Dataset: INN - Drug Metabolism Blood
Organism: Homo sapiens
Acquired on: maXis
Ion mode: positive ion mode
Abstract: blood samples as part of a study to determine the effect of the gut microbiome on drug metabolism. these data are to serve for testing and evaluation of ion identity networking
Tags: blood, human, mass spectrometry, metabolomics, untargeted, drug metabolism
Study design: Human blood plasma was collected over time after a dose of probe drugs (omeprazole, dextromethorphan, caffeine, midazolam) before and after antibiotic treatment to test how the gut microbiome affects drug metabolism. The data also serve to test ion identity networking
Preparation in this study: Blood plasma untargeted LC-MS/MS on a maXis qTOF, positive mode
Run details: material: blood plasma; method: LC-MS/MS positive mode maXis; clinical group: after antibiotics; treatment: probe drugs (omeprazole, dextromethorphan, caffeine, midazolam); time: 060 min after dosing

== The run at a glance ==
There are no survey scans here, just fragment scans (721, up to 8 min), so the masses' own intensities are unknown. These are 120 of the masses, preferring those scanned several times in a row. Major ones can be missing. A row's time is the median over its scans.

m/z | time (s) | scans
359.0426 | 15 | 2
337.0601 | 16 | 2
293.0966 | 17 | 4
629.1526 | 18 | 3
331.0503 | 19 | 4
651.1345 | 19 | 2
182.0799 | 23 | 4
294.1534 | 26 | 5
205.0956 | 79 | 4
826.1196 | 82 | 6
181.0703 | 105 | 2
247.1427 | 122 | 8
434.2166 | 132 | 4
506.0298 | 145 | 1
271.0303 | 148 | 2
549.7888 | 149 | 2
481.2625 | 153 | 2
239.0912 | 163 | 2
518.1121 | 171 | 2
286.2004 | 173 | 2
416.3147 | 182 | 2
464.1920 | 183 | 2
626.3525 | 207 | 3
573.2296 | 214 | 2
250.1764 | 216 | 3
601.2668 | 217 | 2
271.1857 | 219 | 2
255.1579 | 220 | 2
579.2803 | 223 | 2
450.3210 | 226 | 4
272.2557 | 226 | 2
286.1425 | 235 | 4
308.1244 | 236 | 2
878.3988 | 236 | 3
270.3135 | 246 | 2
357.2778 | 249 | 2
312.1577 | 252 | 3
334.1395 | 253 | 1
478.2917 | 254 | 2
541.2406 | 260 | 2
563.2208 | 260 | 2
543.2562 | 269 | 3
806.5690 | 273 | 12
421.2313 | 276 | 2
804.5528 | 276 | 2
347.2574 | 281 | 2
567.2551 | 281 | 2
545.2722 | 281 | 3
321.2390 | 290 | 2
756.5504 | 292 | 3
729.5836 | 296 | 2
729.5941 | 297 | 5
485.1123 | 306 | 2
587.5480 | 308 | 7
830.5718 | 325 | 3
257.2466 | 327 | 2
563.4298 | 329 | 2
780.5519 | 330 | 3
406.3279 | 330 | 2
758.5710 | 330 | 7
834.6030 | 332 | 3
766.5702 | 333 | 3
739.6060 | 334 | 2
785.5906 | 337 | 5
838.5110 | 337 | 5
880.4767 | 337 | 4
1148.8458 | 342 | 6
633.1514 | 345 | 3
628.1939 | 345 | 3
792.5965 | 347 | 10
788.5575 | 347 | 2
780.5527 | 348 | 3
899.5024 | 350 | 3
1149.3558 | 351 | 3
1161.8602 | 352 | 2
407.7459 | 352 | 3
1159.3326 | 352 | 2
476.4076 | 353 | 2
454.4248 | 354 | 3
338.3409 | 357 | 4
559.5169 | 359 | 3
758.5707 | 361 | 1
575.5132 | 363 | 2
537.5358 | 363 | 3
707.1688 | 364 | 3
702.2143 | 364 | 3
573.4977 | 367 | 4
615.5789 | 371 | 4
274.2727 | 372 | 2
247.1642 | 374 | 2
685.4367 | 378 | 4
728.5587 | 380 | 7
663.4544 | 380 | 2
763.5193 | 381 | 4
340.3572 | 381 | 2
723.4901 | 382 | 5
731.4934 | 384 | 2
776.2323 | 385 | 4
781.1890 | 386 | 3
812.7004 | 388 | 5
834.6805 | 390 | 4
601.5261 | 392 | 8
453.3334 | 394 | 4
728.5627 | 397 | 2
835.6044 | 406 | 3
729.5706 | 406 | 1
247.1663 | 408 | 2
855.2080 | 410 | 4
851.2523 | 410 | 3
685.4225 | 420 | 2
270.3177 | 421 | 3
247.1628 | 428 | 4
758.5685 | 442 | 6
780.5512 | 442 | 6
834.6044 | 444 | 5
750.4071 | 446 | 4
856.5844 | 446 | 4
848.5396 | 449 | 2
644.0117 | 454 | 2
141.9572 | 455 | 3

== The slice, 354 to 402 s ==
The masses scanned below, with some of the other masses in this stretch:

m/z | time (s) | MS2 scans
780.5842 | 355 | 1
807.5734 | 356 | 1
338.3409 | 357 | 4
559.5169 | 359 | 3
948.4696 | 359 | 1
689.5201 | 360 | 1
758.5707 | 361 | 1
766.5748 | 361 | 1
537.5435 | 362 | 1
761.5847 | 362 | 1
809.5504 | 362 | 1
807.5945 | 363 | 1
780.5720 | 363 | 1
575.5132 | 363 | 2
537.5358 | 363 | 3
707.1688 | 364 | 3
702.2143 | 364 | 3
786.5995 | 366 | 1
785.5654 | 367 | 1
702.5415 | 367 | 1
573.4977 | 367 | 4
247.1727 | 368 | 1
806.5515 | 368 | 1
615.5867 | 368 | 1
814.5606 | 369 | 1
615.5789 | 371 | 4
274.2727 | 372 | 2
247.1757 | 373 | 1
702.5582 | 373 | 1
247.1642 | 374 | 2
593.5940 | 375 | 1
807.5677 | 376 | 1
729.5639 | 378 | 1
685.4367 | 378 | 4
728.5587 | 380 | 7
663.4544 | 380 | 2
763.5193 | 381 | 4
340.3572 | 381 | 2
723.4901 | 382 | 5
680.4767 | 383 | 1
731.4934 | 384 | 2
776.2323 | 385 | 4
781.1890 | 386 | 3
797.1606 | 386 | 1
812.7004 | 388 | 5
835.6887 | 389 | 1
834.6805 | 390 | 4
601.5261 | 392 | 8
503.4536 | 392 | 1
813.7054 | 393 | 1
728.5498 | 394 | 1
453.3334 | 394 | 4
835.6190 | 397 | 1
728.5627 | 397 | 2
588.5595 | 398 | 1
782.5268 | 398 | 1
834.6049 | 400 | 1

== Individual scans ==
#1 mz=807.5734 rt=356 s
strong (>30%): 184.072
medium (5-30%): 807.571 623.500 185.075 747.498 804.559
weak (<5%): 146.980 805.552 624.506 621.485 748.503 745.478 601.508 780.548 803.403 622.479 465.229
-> Likely the lipid PC 38:6 (C46H80NO8P, [M+H]+). What was isolated is the M+1 isotope of that ion.

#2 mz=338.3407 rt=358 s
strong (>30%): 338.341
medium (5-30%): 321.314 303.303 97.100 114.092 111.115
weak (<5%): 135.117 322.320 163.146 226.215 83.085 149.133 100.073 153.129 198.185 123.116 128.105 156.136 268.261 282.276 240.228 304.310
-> Tentatively the lipid FA 22:1 amide (C22H43NO, [M+H]+).
Peaks:
  83.085 = C6H11+
  97.100 = C7H13+
  111.115 = C8H15+
  114.092 = C6H12NO+
  123.116 = C9H15+
  135.117 = C10H15+
  149.133 = C11H17+
  198.185 = C12H24NO+ loss of C10H20
  226.215 = C14H28NO+ loss of C8H16
  268.261 = C17H34NO+ loss of C5H10
  282.276 = C18H36NO+ loss of C4H8
  303.303 = C22H39+ loss of H2O + NH3
  321.314 = C22H41O+ loss of NH3
  338.341 = C22H44NO+ (precursor)

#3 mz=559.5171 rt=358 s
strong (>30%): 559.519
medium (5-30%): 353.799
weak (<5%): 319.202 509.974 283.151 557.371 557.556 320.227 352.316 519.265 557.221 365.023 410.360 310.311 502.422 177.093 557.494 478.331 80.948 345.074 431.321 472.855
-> Tentative composition C34H68N2NaO2+. This ion alone may not settle the call.

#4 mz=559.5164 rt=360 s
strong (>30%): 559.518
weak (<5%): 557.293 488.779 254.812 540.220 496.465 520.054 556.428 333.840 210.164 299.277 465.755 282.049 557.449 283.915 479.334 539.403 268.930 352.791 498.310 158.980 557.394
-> Tentative composition C34H68N2NaO2+. This ion alone may not settle the call.

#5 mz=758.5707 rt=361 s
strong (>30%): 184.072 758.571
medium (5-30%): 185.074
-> Tentatively the lipid PC 34:2 (C42H80NO8P, [M+H]+).
Peaks:
  184.072 = C5H15NO4P+
  758.571 = C42H81NO8P+ (precursor)

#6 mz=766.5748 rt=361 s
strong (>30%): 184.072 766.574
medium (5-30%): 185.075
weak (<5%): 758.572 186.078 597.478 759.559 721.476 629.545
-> Level 3: PC O-36:5 | C44H80NO7P | [M+H]+.
Peaks:
  184.072 = C5H15NO4P+
  766.574 = C44H81NO7P+ (precursor)

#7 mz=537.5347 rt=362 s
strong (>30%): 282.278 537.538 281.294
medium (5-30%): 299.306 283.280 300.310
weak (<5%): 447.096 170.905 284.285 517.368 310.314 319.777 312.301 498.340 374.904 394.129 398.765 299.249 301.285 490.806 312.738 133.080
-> [M+H]+ of C34H68N2O2; a weak lead is N-[2-(hexadecanoylamino)ethyl]hexadecanamide, CCCCCCCCCCCCCCCC(=O)NCCNC(=O)CCCCCCCCCCCCCCC or something close to it. Likely class: Fatty Acyls.
Peaks:
  281.294 = C18H37N2+
  282.278 = C18H36NO+
  299.306 = C18H39N2O+
  537.538 = C34H69N2O2+ (precursor)

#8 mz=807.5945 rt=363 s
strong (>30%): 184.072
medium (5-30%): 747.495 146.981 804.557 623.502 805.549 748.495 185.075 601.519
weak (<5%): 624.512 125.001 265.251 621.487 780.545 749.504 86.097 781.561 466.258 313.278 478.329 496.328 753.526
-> Tentative composition C46H84N2O7P+. This ion alone may not settle the call.
Peaks:
  184.072 = C5H15NO4P+

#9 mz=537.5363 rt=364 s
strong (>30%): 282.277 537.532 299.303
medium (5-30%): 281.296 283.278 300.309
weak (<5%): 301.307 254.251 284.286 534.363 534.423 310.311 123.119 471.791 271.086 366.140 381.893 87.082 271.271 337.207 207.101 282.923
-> [M+H]+ of C34H68N2O2; a weak lead is N-[2-(hexadecanoylamino)ethyl]hexadecanamide, CCCCCCCCCCCCCCCC(=O)NCCNC(=O)CCCCCCCCCCCCCCC or something close to it. Likely class: Fatty Acyls.
Peaks:
  281.296 = C18H37N2+
  282.277 = C18H36NO+
  299.303 = C18H39N2O+
  537.532 = C34H69N2O2+ (precursor)

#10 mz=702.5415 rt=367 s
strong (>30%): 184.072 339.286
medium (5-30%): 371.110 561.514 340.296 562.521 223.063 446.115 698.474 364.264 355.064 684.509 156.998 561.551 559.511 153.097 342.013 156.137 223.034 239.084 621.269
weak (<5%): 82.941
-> Tentative composition C39H77NO7P+. Likely class: Glycerophospholipids.
Peaks:
  156.137 = C9H18NO+
  184.072 = C5H15NO4P+
  223.034 = C7H12O6P+
  339.286 = C21H39O3+
  559.511 = C37H67O3+
  562.521 = C36H68NO3+ loss of C3H9O4P

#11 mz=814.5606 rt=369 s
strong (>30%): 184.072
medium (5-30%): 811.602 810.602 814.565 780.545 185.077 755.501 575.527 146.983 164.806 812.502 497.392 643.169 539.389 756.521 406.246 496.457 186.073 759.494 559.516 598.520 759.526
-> Tentative composition C44H81NO10P+. Likely class: Glycerophospholipids.
Peaks:
  146.983 = C4H4O4P+
  184.072 = C5H15NO4P+
  496.457 = C34H58NO+
  497.392 = C26H58O6P+
  598.520 = C39H68NO3+
  756.521 = C41H75NO9P+ loss of C3H6O
  814.565 = C44H81NO10P+ (precursor)

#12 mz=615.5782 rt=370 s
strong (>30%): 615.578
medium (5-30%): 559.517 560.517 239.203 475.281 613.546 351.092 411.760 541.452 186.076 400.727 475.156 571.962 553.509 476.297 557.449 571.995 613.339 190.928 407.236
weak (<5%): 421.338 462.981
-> Tentative composition C38H76N2NaO2+. This ion alone may not settle the call.

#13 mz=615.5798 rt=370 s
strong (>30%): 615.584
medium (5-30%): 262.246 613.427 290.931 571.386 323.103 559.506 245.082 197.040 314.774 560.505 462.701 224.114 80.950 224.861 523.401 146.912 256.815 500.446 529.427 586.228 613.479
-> Tentative composition C38H76N2NaO2+. This ion alone may not settle the call.

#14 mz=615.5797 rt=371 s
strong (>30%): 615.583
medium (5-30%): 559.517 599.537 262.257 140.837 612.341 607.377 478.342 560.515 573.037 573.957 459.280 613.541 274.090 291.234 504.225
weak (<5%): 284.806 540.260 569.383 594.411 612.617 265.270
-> Tentative composition C38H76N2NaO2+. This ion alone may not settle the call.

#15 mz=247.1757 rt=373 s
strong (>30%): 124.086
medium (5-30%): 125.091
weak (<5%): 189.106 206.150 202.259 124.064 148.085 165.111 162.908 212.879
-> Formula candidates: C10H23N4O3+ 0.09.

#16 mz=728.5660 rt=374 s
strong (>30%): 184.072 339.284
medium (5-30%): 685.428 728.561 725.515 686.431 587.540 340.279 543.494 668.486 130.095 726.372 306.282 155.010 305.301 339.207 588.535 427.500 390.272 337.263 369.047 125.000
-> Tentative composition C41H79NO7P+. Likely class: Glycerophospholipids. A better scan would help confirm this.
Peaks:
  125.000 = C2H6O4P+
  155.010 = C3H8O5P+
  184.072 = C5H15NO4P+
  306.282 = C20H36NO+
  390.272 = C20H41NO4P+
  587.540 = C39H71O3+ loss of C2H8NO4P
  588.535 = C38H70NO3+ loss of C3H9O4P
  728.561 = C41H79NO7P+ (precursor)

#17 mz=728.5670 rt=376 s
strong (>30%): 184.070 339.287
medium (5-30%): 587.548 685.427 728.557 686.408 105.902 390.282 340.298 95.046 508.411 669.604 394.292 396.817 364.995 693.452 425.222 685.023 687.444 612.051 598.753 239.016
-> Tentative composition C41H79NO7P+. A better scan would help confirm this.

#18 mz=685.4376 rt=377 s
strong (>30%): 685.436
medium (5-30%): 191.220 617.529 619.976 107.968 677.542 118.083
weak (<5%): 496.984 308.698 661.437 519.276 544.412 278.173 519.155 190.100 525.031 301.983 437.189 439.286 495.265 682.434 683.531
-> Ion formula C42H63NaO4P+; adduct and structure open. This ion alone may not settle the call.

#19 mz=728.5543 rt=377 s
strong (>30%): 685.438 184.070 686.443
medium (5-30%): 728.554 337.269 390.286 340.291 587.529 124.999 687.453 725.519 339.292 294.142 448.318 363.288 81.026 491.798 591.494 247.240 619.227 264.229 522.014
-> Ion formula C41H79NO7P+; adduct and structure open. A better scan would help confirm this.

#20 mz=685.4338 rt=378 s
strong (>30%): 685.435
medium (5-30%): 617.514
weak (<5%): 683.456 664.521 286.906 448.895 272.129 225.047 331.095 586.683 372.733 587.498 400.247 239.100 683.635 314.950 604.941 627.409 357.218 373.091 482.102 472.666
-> Ion formula C42H63NaO4P+; adduct and structure open. This ion alone may not settle the call.

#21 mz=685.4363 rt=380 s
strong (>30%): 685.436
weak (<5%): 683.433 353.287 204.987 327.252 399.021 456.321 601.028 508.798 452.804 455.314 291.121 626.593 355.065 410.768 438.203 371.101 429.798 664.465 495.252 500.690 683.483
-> Ion formula C42H63NaO4P+; adduct and structure open. This ion alone may not settle the call.

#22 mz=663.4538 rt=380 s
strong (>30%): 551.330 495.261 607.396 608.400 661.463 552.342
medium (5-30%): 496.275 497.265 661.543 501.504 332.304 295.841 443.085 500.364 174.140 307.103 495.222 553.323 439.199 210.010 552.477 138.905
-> [M+H]+ of C42H63O4P; best candidate, uncertain: Tris(2,4-di-tert-butylphenyl)phosphate, CC(C)(C)c1ccc(OP(=O)(Oc2ccc(C(C)(C)C)cc2C(C)(C)C)Oc2ccc(C(C)(C)C)cc2C(C)(C)C)c(C(C)(C)C)c1. Likely class: Organic phosphoric acids and derivatives.
Candidates for C42H63O4P [M+H]+, with the chance of each:
  Tris(2,4-di-tert-butylphenyl)phosphate, CC(C)(C)c1ccc(OP(=O)(Oc2ccc(C(C)(C)C)cc2C(C)(C)C)Oc2ccc(C(C)(C)C)cc2C(C)(C)C)c(C(C)(C)C)c1: 0.52
  tris(2,6-ditert-butylphenyl) phosphate, CC(C)(C)c1cccc(C(C)(C)C)c1OP(=O)(Oc1c(C(C)(C)C)cccc1C(C)(C)C)Oc1c(C(C)(C)C)cccc1C(C)(C)C: 0.06
  not listed: 0.42
Peaks:
  439.199 = C26H32O4P+
  495.261 = C30H40O4P+ loss of C12H24
  551.330 = C34H48O4P+ loss of C8H16
  607.396 = C38H56O4P+ loss of C4H8

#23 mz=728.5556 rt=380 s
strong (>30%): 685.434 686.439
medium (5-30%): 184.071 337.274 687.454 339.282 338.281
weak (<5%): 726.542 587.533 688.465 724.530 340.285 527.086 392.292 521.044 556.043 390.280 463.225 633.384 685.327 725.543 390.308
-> Tentative composition C41H79NO7P+. A better scan would help confirm this. Much of the strong signal is not assigned to this ion.

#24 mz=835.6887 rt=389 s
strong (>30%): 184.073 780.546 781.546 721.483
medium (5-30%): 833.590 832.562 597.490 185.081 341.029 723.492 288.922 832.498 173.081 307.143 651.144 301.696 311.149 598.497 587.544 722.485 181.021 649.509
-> Tentative composition C46H96N2O8P+.

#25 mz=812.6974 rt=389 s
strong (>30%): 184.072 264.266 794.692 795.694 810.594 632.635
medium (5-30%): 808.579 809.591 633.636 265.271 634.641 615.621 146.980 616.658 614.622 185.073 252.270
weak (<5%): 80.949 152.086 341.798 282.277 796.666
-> HexCer 18:1;O2/24:0, C48H93NO8, [M+H]+; hexosylceramide by its class-specific fragments.
Peaks:
  252.270 = C17H34N+
  264.266 = C18H34N+
  282.277 = C18H36NO+
  614.622 = C42H80NO+ loss of C6H14O7
  632.635 = C42H82NO2+ loss of C6H12O6
  794.692 = C48H92NO7+ loss of H2O
  796.666 = C47H90NO8+ loss of CH4

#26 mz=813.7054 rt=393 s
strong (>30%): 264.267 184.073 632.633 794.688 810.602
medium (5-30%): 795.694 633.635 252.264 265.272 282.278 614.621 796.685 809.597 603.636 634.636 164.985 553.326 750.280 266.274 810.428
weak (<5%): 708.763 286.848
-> Neutral losses: NH3 to 796.685, H2O to 795.694.

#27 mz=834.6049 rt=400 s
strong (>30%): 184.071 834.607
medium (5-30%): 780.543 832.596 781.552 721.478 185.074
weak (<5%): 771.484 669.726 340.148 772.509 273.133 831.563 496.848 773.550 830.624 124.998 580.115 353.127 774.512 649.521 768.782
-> Tentative composition C48H85NO8P+.

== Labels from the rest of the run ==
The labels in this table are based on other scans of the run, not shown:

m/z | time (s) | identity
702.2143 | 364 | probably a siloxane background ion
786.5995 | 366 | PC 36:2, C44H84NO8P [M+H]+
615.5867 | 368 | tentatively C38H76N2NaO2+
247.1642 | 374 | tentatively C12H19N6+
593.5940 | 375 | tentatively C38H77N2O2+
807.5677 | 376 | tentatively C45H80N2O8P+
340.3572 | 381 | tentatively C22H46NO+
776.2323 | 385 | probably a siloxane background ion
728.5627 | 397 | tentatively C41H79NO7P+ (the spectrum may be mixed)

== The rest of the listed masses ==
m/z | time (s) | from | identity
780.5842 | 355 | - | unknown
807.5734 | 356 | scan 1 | perhaps an isotope peak of C46H81NO8P+
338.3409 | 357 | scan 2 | tentatively FA 22:1 amide, C22H43NO [M+H]+, usually a lab contaminant
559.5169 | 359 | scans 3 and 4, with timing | probably [M+Na]+ of the molecule that gives 537.5358 (tentatively N-[2-(hexadecanoylamino)ethyl]hexadecanamide or an isomer), usually a lab contaminant
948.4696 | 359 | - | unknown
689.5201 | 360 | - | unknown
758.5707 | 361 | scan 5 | tentatively PC 34:2, C42H80NO8P [M+H]+
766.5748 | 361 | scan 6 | PC O-36:5, C44H80NO7P [M+H]+
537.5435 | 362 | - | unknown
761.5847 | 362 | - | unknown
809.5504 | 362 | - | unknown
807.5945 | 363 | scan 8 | tentatively C46H84N2O7P+
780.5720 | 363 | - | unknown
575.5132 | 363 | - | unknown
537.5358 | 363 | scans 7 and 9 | tentatively N-[2-(hexadecanoylamino)ethyl]hexadecanamide or an isomer, C34H68N2O2 [M+H]+, usually a lab contaminant
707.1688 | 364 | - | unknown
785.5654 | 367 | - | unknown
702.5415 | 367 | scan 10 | tentatively C39H77NO7P+
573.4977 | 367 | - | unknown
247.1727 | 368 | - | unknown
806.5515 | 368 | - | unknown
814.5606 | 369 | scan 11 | tentatively C44H81NO10P+
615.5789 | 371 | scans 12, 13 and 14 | tentatively C38H76N2NaO2+
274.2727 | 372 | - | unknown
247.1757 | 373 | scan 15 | unknown
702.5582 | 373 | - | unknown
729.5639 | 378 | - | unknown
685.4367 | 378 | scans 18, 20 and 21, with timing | probably [M+Na]+ of the molecule that gives 663.4544 (tentatively Tris(2,4-di-tert-butylphenyl)phosphate), usually a lab contaminant
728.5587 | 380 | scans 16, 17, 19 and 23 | tentatively C41H79NO7P+
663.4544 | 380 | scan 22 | tentatively Tris(2,4-di-tert-butylphenyl)phosphate, C42H63O4P [M+H]+, usually a lab contaminant
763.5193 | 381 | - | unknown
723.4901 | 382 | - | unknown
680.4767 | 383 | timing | probably [M+NH4]+ of the molecule that gives 663.4544 (tentatively Tris(2,4-di-tert-butylphenyl)phosphate), usually a lab contaminant
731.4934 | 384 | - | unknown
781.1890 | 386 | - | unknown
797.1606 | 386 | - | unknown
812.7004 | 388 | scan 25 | HexCer 18:1;O2/24:0, C48H93NO8 [M+H]+
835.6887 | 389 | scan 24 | tentatively C46H96N2O8P+
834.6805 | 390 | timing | probably [M+Na]+ of the molecule that gives 812.7004 (HexCer 18:1;O2/24:0)
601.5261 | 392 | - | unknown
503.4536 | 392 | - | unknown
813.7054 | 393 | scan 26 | unknown
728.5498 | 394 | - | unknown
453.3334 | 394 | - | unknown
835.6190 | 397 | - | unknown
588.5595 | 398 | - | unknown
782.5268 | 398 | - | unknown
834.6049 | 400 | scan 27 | tentatively C48H85NO8P+

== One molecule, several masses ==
- At 363 s, 2 masses probably come from one molecule, tentatively N-[2-(hexadecanoylamino)ethyl]hexadecanamide or an isomer (C34H68N2O2), usually a lab contaminant: 537.5358 [M+H]+ and 559.5169 [M+Na]+.
- At 380 s, 3 masses probably come from one molecule, tentatively Tris(2,4-di-tert-butylphenyl)phosphate (C42H63O4P), usually a lab contaminant: 663.4544 [M+H]+, 685.4367 [M+Na]+ and 680.4767 [M+NH4]+.
- At 388 s, 2 masses probably come from one molecule, HexCer 18:1;O2/24:0 (C48H93NO8): 812.7004 [M+H]+ and 834.6805 [M+Na]+.